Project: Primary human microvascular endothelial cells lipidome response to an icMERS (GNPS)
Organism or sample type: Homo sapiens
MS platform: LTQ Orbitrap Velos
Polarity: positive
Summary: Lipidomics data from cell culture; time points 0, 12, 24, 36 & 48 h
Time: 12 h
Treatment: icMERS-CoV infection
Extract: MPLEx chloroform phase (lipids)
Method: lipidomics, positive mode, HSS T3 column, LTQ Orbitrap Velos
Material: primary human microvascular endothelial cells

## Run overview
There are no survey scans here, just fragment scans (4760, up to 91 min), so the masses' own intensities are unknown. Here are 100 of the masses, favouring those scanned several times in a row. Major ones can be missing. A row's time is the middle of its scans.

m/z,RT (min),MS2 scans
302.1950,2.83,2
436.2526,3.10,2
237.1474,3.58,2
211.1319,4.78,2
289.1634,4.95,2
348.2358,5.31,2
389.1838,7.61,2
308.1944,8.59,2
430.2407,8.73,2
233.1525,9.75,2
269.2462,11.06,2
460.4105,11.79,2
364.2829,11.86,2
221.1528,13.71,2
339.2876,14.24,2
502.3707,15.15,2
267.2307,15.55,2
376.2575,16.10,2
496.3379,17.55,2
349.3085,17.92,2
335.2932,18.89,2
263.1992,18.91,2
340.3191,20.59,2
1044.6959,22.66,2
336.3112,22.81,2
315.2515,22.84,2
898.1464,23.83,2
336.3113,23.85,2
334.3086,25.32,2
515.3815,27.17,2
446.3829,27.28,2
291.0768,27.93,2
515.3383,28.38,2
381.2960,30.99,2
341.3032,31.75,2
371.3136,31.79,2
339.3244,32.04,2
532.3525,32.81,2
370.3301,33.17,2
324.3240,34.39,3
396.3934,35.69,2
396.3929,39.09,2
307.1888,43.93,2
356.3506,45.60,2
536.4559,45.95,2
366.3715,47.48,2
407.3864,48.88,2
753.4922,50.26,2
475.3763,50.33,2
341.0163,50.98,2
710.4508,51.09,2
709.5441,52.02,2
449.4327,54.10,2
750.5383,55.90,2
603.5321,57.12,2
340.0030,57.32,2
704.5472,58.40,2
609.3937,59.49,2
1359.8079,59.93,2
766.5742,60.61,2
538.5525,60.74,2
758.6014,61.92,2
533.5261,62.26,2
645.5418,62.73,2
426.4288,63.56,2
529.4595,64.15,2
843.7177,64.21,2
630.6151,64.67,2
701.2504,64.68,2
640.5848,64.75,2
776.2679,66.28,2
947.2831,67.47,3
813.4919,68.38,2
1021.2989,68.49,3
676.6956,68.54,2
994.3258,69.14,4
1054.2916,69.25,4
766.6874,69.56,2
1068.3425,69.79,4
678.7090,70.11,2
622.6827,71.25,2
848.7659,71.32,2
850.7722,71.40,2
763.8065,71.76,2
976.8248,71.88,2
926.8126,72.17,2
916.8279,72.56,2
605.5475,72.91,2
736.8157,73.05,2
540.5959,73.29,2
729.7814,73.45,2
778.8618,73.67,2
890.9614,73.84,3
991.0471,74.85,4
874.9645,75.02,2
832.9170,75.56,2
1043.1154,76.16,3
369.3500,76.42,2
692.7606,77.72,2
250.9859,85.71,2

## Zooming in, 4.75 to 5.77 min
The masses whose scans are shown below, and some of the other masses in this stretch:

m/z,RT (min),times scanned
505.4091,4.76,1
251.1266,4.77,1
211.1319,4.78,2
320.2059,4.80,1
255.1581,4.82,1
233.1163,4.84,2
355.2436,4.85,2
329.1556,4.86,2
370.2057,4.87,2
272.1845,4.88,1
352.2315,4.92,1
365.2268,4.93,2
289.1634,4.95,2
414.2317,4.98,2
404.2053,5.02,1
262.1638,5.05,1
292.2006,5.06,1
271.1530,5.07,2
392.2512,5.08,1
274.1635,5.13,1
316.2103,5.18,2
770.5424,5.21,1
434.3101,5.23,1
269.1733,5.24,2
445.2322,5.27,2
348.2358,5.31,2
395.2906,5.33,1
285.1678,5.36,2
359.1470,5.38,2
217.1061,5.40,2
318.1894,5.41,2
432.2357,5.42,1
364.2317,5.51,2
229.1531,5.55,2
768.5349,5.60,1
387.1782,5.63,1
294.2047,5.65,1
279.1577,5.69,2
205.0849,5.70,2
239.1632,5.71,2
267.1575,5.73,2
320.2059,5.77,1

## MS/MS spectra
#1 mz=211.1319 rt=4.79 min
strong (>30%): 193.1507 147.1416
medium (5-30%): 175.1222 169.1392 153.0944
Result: Ion formula C12H19O3+; adduct and structure open. This scan alone may not settle the call. Some main peaks are unassigned, so the spectrum may be mixed.

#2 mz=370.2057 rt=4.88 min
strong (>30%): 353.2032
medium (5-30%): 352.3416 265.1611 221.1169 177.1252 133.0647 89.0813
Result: Unassigned.

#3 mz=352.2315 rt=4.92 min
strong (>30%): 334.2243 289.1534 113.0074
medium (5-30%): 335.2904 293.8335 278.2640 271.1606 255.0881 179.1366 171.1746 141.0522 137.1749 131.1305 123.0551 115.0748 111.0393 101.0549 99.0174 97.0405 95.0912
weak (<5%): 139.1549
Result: Low-mass fragments fit 171.1746 C11H23O+, 123.0551 C6H7N2O+.

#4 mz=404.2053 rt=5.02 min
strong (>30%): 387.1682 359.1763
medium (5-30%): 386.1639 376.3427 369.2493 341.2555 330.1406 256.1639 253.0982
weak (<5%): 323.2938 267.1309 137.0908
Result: Ion formula probably C22H30NO6+.

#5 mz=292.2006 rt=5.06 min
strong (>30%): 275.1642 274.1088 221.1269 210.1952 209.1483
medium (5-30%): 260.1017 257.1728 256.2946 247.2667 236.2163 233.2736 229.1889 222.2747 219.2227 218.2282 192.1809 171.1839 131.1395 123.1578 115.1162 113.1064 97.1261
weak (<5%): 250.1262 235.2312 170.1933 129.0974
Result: Ion formula probably C16H26N3O2+. This scan alone may not settle the call.

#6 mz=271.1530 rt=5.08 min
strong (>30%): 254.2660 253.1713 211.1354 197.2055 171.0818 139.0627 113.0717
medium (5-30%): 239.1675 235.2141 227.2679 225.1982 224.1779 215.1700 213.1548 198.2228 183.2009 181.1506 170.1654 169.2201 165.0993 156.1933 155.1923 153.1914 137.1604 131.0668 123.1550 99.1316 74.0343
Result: Ion formula probably C14H23O5+. This scan alone may not settle the call. Some main peaks are unassigned, so the spectrum may be mixed.

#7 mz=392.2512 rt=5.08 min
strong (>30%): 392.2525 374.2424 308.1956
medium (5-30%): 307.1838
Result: Likely formula C21H33N3O4 ([M+H]+, ion C21H34N3O4+). This scan alone may not settle the call. (p = 0.73).
Peak assignments:
  308.1956 = C16H26N3O3+ loss of C5H8O
  374.2424 = C21H32N3O3+ loss of H2O
  392.2525 = C21H34N3O4+ precursor

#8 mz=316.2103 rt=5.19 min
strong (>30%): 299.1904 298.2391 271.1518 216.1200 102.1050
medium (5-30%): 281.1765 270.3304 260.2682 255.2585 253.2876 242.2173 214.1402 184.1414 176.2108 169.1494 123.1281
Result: Ion formula C16H30NO5+; adduct and structure open. This scan alone may not settle the call. Some main peaks are unassigned, so the spectrum may be mixed.

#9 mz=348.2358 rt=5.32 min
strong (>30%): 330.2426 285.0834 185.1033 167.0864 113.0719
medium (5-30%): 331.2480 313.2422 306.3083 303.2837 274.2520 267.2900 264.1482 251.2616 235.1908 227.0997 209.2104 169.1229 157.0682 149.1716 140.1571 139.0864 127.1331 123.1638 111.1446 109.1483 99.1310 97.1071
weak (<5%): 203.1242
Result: Ion formula probably C17H34NO6+. This scan alone may not settle the call. Some main peaks are unassigned, so the spectrum may be mixed.

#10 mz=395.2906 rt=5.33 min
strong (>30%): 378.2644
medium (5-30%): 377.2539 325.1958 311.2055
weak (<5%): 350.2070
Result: Tentative formulas, best first: C22H39N2O4+, score 0.55. Precursor loses NH3 to 378.2644.

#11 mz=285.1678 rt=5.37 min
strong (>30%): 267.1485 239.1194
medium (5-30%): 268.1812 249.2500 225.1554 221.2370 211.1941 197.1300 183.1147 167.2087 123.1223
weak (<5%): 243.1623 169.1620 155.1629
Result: Ion formula C15H25O5+; adduct and structure open. This scan alone may not settle the call. Some main peaks are unassigned, so the spectrum may be mixed.

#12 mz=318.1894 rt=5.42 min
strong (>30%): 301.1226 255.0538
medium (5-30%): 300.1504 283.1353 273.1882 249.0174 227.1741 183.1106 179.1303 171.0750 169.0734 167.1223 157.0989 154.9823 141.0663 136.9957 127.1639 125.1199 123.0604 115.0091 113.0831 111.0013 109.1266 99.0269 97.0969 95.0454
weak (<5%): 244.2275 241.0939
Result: Ion formula C15H28NO6+; adduct and structure open. This scan alone may not settle the call. Some main peaks are unassigned, so the spectrum may be mixed.

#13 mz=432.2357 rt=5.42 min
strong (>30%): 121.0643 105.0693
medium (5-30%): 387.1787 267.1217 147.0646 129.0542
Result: Ion formula probably C24H34NO6+. (p = 0.85).
Peak assignments:
  105.0693 = C8H9+
  121.0643 = C8H9O+
  129.0542 = C6H9O3+
  147.0646 = C6H11O4+
  267.1217 = C14H19O5+
  387.1787 = C22H27O6+ loss of C2H7N

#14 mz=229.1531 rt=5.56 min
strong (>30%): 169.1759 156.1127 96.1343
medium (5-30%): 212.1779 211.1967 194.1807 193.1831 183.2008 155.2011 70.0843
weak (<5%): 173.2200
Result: Ion formula C11H21N2O3+; adduct and structure open. This scan alone may not settle the call. Some main peaks are unassigned, so the spectrum may be mixed.

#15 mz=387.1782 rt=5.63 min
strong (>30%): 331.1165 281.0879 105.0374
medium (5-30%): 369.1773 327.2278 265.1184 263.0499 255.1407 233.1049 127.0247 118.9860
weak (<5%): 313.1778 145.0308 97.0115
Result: Ion formula probably C22H27O6+. Some main peaks are unassigned, so the spectrum may be mixed.

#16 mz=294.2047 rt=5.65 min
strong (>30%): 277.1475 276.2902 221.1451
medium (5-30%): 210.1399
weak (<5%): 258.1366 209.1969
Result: Ion formula probably C17H28NO3+. This scan alone may not settle the call. Some main peaks are unassigned, so the spectrum may be mixed.

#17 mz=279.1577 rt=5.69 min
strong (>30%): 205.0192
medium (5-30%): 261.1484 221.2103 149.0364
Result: Ion formula C16H23O4+; adduct and structure open. This scan alone may not settle the call. Some main peaks are unassigned, so the spectrum may be mixed.

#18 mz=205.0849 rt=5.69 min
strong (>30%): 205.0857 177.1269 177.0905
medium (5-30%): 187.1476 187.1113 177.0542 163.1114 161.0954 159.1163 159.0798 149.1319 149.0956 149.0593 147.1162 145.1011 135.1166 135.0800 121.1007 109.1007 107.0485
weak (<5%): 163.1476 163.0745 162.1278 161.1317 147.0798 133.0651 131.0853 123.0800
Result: Ion formula C12H13O3+; adduct and structure open. (p = 0.92).
Peak assignments:
  107.0485 = C7H7O+ loss of C5H6O2
  121.1007 = C9H13+ loss of C3O3
  123.0800 = C8H11O+ loss of C4H2O2
  131.0853 = C10H11+ loss of C2H2O3
  133.0651 = C9H9O+ loss of C3H4O2
  135.0800 = C9H11O+ loss of C3H2O2
  147.0798 = C10H11O+ loss of C2H2O2
  149.0593 = C9H9O2+ loss of C3H4O
  149.0956 = C10H13O+ loss of C2O2
  159.0798 = C11H11O+ loss of CH2O2
  161.0954 = C11H13O+ loss of CO2
  163.0745 = C10H11O2+ loss of C2H2O
  177.0542 = C10H9O3+ loss of C2H4
  177.0905 = C11H13O2+ loss of CO
  205.0857 = C12H13O3+ precursor

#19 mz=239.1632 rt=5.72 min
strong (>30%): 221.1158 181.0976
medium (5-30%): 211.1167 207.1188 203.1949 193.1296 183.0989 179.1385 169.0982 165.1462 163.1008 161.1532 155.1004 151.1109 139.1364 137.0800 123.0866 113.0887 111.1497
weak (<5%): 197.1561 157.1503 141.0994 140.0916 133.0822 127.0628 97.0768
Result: Ion formula C14H23O3+; adduct and structure open. This scan alone may not settle the call. Some main peaks are unassigned, so the spectrum may be mixed.

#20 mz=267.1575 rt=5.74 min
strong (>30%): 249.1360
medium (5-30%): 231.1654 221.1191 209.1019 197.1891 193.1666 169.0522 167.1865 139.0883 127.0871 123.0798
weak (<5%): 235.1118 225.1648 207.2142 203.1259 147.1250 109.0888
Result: Ion formula C15H23O4+; adduct and structure open. This scan alone may not settle the call. Some main peaks are unassigned, so the spectrum may be mixed.

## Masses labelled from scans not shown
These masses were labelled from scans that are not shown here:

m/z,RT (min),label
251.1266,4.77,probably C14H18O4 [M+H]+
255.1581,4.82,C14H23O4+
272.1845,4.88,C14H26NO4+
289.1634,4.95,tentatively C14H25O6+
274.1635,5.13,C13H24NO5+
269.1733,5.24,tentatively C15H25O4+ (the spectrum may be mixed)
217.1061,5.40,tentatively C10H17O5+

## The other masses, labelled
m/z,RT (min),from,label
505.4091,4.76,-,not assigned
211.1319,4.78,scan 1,probably C12H19O3+ (the spectrum may be mixed)
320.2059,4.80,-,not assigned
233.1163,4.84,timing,probably [M+H-H2O]+ of the molecule that gives 251.1266 (C14H18O4)
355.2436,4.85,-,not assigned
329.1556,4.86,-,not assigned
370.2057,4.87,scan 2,not assigned
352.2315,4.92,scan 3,not assigned
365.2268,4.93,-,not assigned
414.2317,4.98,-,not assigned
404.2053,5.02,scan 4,tentatively C22H30NO6+
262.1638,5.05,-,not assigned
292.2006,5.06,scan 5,tentatively C16H26N3O2+
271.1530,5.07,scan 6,tentatively C14H23O5+ (the spectrum may be mixed)
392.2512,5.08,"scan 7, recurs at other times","probably C21H33N3O4 [M+H]+ (perhaps background, or a peak's tail)"
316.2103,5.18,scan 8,probably C16H30NO5+ (the spectrum may be mixed)
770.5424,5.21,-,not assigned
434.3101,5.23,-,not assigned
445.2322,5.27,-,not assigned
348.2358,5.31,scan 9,tentatively C17H34NO6+ (the spectrum may be mixed)
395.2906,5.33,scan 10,not assigned
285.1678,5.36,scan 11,probably C15H25O5+ (the spectrum may be mixed)
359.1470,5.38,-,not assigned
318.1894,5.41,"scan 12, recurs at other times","probably C15H28NO6+ (the spectrum may be mixed) (perhaps background, or a peak's tail)"
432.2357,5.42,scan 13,tentatively C24H34NO6+
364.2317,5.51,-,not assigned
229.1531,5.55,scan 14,probably C11H21N2O3+ (the spectrum may be mixed)
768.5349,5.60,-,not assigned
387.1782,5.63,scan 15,tentatively C22H27O6+ (the spectrum may be mixed)
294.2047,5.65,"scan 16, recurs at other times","tentatively C17H28NO3+ (the spectrum may be mixed) (perhaps background, or a peak's tail)"
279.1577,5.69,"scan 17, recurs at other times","probably C16H23O4+ (the spectrum may be mixed) (perhaps background, or a peak's tail)"
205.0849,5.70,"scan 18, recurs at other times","C12H13O3+ (perhaps background, or a peak's tail)"
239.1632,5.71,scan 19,probably C14H23O3+ (the spectrum may be mixed)
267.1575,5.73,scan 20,probably C15H23O4+ (the spectrum may be mixed)
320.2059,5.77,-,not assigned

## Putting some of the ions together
- At 4.77 min, 2 masses probably come from one molecule, C14H18O4: 251.1266 [M+H]+ and 233.1163 [M+H-H2O]+.